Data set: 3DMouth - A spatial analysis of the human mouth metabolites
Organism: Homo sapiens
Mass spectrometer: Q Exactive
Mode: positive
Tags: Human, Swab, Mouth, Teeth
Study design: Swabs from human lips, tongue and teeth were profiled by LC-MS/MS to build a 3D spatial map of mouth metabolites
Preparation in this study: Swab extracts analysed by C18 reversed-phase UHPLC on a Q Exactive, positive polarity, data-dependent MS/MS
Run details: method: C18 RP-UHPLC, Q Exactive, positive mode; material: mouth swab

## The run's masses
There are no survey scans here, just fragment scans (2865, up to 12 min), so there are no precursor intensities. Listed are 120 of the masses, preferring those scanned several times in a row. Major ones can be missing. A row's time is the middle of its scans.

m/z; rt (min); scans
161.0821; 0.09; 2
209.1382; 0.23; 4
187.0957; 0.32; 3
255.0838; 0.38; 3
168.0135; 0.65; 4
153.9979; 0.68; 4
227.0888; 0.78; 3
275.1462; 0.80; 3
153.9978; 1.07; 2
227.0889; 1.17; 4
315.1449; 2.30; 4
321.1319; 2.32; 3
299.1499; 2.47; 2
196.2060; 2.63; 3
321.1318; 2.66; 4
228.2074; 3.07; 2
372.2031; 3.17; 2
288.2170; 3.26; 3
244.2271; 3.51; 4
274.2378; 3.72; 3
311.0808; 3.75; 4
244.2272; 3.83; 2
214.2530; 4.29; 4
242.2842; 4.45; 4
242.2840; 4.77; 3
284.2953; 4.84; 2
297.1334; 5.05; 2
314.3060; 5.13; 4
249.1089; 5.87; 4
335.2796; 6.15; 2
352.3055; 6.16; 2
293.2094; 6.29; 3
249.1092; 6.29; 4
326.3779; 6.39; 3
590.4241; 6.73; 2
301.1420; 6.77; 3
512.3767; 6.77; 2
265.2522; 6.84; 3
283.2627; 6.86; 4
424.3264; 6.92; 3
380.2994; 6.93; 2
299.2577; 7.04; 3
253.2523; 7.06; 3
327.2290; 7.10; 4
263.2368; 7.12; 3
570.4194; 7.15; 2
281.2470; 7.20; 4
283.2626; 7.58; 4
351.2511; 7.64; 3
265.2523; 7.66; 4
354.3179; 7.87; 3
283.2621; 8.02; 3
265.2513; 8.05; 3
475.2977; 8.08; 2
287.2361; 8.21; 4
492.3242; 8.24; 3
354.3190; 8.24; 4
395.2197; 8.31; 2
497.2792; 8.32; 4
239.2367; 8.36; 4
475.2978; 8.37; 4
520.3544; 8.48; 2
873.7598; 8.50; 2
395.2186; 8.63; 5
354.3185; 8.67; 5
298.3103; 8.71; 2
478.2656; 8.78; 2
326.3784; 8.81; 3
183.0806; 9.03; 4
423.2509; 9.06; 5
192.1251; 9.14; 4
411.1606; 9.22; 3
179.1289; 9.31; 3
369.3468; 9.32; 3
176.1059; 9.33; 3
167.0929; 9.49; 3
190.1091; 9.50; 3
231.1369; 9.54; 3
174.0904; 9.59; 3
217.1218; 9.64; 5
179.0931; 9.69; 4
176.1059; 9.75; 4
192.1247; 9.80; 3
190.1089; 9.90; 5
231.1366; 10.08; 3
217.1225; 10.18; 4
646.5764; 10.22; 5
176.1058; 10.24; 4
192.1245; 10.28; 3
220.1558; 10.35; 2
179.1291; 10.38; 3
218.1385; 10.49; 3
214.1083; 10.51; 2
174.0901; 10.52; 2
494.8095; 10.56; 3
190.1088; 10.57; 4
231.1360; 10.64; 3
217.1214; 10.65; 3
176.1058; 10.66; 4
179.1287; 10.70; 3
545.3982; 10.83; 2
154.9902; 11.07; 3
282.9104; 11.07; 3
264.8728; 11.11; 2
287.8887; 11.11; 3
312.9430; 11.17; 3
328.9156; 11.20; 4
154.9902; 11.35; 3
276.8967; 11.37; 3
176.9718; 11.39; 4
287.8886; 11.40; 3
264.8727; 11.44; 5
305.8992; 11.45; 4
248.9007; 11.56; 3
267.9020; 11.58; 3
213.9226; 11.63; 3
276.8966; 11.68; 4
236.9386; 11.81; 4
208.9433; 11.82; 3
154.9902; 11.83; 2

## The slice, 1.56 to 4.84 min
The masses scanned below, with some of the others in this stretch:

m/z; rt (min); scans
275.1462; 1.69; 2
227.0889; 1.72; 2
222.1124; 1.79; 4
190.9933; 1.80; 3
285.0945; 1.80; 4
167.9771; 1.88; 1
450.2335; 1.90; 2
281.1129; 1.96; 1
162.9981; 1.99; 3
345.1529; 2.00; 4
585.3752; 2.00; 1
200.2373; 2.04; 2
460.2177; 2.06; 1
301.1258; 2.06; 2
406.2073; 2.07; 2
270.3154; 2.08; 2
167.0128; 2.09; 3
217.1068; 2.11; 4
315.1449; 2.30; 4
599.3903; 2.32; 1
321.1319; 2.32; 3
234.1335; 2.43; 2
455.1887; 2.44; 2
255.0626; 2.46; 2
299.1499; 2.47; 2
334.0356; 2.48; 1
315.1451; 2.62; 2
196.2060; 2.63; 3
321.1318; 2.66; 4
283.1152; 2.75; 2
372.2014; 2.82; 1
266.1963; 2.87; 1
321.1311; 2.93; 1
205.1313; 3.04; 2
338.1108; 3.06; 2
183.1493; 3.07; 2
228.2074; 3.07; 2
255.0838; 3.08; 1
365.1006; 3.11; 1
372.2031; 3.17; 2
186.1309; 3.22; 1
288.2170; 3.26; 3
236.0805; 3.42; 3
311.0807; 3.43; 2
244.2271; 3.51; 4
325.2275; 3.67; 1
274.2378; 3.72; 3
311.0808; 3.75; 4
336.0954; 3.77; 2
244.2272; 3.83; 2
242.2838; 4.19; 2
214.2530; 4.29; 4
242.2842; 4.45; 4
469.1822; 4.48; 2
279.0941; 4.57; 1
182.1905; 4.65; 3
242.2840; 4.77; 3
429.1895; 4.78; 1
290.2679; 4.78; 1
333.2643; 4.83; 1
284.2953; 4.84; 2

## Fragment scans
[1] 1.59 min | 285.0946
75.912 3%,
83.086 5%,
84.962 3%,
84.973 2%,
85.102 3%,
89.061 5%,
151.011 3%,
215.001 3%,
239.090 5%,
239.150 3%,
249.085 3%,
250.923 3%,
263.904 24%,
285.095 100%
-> Best ion formula, uncertain: C11H18NaO7+. This ion alone may not settle the call.

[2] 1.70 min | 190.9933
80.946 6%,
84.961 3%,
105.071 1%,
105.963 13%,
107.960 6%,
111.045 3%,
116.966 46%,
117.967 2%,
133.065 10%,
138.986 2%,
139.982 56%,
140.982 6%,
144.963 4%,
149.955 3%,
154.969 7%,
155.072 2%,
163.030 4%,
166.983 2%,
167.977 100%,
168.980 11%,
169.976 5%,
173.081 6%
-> Reads as inorganic or metal-containing ion. Confidence 0.80.

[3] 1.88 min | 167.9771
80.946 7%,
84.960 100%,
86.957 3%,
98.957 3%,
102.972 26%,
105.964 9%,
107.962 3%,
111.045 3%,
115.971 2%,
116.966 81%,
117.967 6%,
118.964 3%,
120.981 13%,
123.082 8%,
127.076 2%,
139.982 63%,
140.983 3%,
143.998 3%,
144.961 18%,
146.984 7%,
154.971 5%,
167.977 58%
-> Reads as inorganic or metal-containing ion. Confidence 0.80.

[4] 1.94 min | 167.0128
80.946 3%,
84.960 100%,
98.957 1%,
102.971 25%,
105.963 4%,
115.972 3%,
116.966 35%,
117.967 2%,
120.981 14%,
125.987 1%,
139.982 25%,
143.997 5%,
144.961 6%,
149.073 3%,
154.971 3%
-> Reads as inorganic or metal-containing ion. Confidence 0.80.

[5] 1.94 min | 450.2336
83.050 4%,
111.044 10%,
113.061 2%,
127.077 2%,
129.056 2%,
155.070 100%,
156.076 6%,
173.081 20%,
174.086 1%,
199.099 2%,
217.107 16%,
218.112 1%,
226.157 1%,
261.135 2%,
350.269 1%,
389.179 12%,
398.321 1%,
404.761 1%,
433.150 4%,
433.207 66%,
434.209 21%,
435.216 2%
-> [M+NH4]+ of C20H32O10, probably 1,4,7,14,17,20-hexaoxacyclohexacosane-8,13,21,26-tetrone, O=C1CCCCC(=O)OCCOCCOC(=O)CCCCC(=O)OCCOCCO1. Confidence 0.74. Class: Carboxylic acids and derivatives.
Annotated peaks:
- m/z 433.207 C20H33O10+ (NH3 lost)
- m/z 389.179 C18H29O9+ (C2H7NO lost)
- m/z 217.107 C10H17O5+
- m/z 173.081 C8H13O4+
- m/z 155.070 C8H11O3+
- m/z 111.044 C6H7O2+
Chance of each structure for C20H32O10 [M+NH4]+:
- 1,4,7,14,17,20-hexaoxacyclohexacosane-8,13,21,26-tetrone, O=C1CCCCC(=O)OCCOCCOC(=O)CCCCC(=O)OCCOCCO1 (74%)
- none of these (26%)

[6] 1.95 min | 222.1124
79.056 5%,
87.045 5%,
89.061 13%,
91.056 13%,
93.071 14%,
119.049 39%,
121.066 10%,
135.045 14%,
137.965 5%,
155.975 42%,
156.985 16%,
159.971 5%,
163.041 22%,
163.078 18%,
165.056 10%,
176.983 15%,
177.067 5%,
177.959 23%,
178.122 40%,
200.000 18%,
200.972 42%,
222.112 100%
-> Composition C12H16NO3+; not identified further. Confidence 0.96.
Annotated peaks:
- m/z 222.112 precursor
- m/z 178.122 C11H16NO+ (CO2 lost)
- m/z 165.056 C9H9O3+ (C3H7N lost)
- m/z 163.078 C10H11O2+ (C2H5NO lost)
- m/z 163.041 C9H7O3+ (C3H9N lost)
- m/z 135.045 C8H7O2+ (C4H9NO lost)
- m/z 121.066 C8H9O+
- m/z 119.049 C8H7O+
- m/z 93.071 C7H9+
- m/z 91.056 C7H7+
- m/z 87.045 C4H7O2+
- m/z 79.056 C6H7+

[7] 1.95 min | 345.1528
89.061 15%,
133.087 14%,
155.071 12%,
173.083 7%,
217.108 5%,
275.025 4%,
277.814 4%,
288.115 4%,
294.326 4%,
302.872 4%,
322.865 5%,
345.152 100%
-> Tentatively bis[2-(2-hydroxyethoxy)ethyl] hexanedioate, O=C(CCCCC(=O)OCCOCCO)OCCOCCO (C14H26O8, [M+Na]+). This ion alone may not settle the call. Confidence 0.57.
Annotated peaks:
- m/z 345.152 precursor
- m/z 217.108 C10H17O5+
- m/z 173.083 C8H13O4+
- m/z 155.071 C8H11O3+
- m/z 133.087 C6H13O3+
- m/z 89.061 C4H9O2+

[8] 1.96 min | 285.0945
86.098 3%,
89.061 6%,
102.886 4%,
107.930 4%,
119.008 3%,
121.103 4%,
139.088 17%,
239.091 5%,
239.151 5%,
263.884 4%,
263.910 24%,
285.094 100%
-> Losses from the precursor: CH2O2 to 239.091. Low-mass fragments fit 121.103 C9H13+, 89.061 C4H9O2+, 86.098 C5H12N+. Often a marker: 89.061 (polyethylene glycol unit); isomers are possible.

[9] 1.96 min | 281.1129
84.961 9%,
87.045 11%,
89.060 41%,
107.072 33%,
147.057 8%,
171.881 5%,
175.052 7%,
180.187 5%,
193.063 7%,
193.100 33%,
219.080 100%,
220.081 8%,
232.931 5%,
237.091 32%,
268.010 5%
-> Tentative formulas, best first: C11H22O6P+ 0.12. Low-mass fragments fit 89.060 C4H9O2+, 87.045 C4H7O2+. Often a marker: 89.060 (polyethylene glycol unit); isomers are possible.

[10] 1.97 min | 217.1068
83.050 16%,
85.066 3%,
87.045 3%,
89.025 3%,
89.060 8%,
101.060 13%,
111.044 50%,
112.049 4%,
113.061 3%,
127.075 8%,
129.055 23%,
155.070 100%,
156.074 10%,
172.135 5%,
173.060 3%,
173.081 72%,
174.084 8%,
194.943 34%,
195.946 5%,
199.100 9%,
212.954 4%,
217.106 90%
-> Best ion formula, uncertain: C10H17O5+. Confidence 0.86.
Annotated peaks:
- m/z 217.106 precursor
- m/z 173.081 C8H13O4+ (C2H4O lost)
- m/z 155.070 C8H11O3+ (C2H6O2 lost)
- m/z 129.055 C6H9O3+ (C4H8O2 lost)
- m/z 127.075 C7H11O2+ (C3H6O3 lost)
- m/z 111.044 C6H7O2+
- m/z 101.060 C5H9O2+
- m/z 89.060 C4H9O2+
- m/z 83.050 C5H7O+

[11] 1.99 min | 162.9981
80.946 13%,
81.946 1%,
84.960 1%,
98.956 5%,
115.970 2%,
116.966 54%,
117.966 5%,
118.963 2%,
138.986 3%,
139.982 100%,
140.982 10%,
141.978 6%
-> Reads as inorganic or metal-containing ion. Confidence 0.80.

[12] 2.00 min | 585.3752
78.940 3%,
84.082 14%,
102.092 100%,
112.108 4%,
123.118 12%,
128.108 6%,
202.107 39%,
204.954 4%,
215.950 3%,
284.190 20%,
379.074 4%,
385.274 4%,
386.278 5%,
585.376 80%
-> Best ion formula, uncertain: C30H53N2O9+. Confidence 0.69.
Annotated peaks:
- m/z 585.376 precursor
- m/z 202.107 C9H16NO4+
- m/z 128.108 C7H14NO+
- m/z 123.118 C9H15+
- m/z 102.092 C5H12NO+
- m/z 84.082 C5H10N+
Chance of each structure for C30H52N2O9 [M+H]+:
- CC1(C)CC(OC(=O)CCC(=O)OC2CC(C)(C)N(CCOC(=O)CCC(=O)O)C(C)(C)C2)CC(C)(C)N1CCO (in silico) (10%)
- none of these (90%)

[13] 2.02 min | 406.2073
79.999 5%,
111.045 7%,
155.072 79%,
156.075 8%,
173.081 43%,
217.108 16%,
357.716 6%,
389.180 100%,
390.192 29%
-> Tentatively 1,4,7,14,17-pentaoxacyclotricosane-8,13,18,23-tetrone, O=C1CCCCC(=O)OCCOC(=O)CCCCC(=O)OCCOCCO1 or a related isomer (C18H28O9, [M+NH4]+). Confidence 0.53. Class: Carboxylic acids and derivatives.
Annotated peaks:
- m/z 389.180 C18H29O9+ (NH3 lost)
- m/z 217.108 C10H17O5+
- m/z 173.081 C8H13O4+
- m/z 155.072 C8H11O3+
- m/z 111.045 C6H7O2+
Chance of each structure for C18H28O9 [M+NH4]+:
- 1,4,7,14,17-pentaoxacyclotricosane-8,13,18,23-tetrone, O=C1CCCCC(=O)OCCOC(=O)CCCCC(=O)OCCOCCO1 (38%)
- none of these (62%)

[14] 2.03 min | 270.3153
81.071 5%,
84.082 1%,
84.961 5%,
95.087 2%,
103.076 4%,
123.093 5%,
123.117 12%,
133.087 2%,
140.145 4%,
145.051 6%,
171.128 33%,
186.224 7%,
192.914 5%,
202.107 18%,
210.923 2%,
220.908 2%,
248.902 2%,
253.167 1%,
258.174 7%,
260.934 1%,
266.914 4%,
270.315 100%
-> Best ion formula, uncertain: C18H40N+. This scan alone may not settle the call.

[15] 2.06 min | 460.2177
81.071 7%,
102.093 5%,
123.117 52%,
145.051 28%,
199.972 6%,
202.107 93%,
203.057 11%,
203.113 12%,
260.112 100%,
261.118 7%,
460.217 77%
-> Best ion formula, uncertain: C21H34NO10+. Confidence 0.58.
Annotated peaks:
- m/z 460.217 precursor
- m/z 260.112 C11H18NO6+
- m/z 203.057 C8H11O6+
- m/z 202.107 C9H16NO4+
- m/z 145.051 C6H9O4+
- m/z 123.117 C9H15+
- m/z 102.093 C5H12NO+
- m/z 81.071 C6H9+
Chance of each structure for C21H33NO10 [M+H]+:
- CC1(C)CC(OC(=O)CCC(=O)O)CC(C)(C)N1CCOC(=O)CCC(=O)OCC(=O)O (in silico) (11%)
- none of these (89%)

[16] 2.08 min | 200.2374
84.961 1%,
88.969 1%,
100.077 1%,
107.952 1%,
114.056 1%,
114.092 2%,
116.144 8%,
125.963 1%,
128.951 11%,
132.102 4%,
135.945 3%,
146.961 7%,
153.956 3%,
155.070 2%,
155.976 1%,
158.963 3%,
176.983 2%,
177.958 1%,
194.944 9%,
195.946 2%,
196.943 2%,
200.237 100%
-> Composition C13H30N+; not identified further. This scan alone may not settle the call.

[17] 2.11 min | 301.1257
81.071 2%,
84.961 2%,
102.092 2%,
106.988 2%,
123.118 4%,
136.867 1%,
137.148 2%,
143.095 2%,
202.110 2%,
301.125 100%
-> Composition C12H22NaO7+; not identified further. This ion alone may not settle the call.

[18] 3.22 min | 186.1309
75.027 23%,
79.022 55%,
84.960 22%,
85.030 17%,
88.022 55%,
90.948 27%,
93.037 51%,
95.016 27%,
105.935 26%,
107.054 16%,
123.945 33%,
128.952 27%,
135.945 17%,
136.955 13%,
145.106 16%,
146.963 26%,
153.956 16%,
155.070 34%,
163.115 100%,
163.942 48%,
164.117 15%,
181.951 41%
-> Best ion formula, uncertain: C10H20NS+. Some main peaks are unassigned, so the spectrum may be mixed.

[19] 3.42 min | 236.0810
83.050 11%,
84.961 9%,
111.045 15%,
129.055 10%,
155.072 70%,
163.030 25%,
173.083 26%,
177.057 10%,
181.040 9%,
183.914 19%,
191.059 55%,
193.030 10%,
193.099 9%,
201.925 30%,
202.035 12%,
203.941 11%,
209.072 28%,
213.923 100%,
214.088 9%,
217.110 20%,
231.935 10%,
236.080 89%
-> Losses from the precursor: CH3NO to 191.059.

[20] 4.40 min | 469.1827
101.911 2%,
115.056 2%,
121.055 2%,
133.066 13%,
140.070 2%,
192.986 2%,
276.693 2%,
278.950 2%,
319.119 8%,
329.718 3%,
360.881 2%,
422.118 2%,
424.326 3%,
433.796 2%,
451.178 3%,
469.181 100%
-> Best ion formula, uncertain: C24H30NaO8+. This scan alone may not settle the call. Confidence 0.85.
Annotated peaks:
- m/z 469.181 precursor
- m/z 451.178 C24H28NaO7+ (H2O lost)
- m/z 133.066 C9H9O+
- m/z 115.056 C9H7+
Chance of each structure for C24H30O8 [M+Na]+:
- CC=Cc1cc(OC)c(OC(C)C(OC(C)=O)c2cc(OC)c(O)c(OC)c2)c(OC)c1 (12%)
- none of these (88%)

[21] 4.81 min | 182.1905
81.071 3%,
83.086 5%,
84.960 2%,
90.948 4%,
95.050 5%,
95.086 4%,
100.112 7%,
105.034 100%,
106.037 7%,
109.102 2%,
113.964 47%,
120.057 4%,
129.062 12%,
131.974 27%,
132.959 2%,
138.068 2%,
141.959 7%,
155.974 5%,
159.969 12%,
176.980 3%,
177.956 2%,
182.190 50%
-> Best ion formula, uncertain: C12H24N+. Some main peaks are unassigned, so the spectrum may be mixed.

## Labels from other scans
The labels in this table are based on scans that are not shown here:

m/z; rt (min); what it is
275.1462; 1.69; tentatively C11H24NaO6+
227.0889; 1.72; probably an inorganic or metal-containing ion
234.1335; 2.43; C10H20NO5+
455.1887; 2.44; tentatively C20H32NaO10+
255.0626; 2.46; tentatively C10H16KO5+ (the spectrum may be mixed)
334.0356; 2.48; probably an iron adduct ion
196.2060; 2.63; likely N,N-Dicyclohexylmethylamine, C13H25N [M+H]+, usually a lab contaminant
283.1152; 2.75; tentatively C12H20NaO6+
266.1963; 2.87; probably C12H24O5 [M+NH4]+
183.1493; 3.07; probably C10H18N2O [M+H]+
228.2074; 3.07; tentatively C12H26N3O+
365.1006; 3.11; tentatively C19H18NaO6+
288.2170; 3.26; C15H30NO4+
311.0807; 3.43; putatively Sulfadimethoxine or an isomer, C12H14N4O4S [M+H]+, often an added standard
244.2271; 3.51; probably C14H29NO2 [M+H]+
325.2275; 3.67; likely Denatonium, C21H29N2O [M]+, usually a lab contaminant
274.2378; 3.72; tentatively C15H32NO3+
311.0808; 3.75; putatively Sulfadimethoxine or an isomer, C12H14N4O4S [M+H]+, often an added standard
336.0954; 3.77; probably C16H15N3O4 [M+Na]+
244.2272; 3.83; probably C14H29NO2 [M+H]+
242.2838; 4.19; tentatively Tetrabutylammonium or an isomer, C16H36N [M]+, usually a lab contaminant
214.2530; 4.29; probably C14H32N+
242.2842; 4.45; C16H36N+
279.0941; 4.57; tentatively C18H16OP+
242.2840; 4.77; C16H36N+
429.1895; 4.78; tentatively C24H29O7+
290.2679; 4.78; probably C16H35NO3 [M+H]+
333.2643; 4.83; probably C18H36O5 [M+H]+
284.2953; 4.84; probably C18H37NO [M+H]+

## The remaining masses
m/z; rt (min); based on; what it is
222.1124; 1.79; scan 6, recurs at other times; C12H16NO3+ (perhaps background, or a peak's tail)
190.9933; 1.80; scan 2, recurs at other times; probably an inorganic or metal-containing ion (perhaps background, or a peak's tail)
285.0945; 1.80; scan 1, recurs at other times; tentatively C11H18NaO7+ (perhaps background, or a peak's tail)
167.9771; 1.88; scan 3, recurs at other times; probably an inorganic or metal-containing ion (perhaps background, or a peak's tail)
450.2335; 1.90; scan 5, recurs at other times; likely 1,4,7,14,17,20-hexaoxacyclohexacosane-8,13,21,26-tetrone, C20H32O10 [M+NH4]+, usually a lab contaminant (perhaps background, or a peak's tail)
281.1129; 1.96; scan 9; no label
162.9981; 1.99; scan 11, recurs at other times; probably an inorganic or metal-containing ion (perhaps background, or a peak's tail)
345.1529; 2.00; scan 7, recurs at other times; tentatively bis[2-(2-hydroxyethoxy)ethyl] hexanedioate, C14H26O8 [M+Na]+, usually a lab contaminant (perhaps background, or a peak's tail)
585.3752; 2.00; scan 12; tentatively C30H53N2O9+
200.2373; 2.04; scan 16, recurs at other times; probably C13H30N+ (perhaps background, or a peak's tail)
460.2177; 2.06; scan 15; tentatively C21H34NO10+
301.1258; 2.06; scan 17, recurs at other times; probably C12H22NaO7+ (perhaps background, or a peak's tail)
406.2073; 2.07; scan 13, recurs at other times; tentatively 1,4,7,14,17-pentaoxacyclotricosane-8,13,18,23-tetrone or an isomer, C18H28O9 [M+NH4]+, usually a lab contaminant (perhaps background, or a peak's tail)
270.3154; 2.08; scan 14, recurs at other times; tentatively C18H40N+ (perhaps background, or a peak's tail)
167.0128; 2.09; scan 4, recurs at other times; probably an inorganic or metal-containing ion (perhaps background, or a peak's tail)
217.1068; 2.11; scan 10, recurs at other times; tentatively C10H17O5+ (perhaps background, or a peak's tail)
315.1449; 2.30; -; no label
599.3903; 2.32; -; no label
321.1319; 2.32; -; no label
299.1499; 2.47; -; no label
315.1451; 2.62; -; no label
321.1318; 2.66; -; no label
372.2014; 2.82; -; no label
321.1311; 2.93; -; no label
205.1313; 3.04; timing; probably [M+Na]+ of the molecule that gives 183.1493 (C10H18N2O)
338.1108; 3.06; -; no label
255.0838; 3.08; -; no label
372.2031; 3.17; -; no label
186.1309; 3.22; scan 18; tentatively C10H20NS+ (the spectrum may be mixed)
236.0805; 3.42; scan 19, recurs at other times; no label (perhaps background, or a peak's tail)
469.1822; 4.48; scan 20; tentatively C24H30NaO8+
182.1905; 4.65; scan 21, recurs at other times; tentatively C12H24N+ (the spectrum may be mixed) (perhaps background, or a peak's tail)

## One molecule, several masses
- At 3.07 min, 2 masses probably come from one molecule, C10H18N2O: 183.1493 [M+H]+ and 205.1313 [M+Na]+.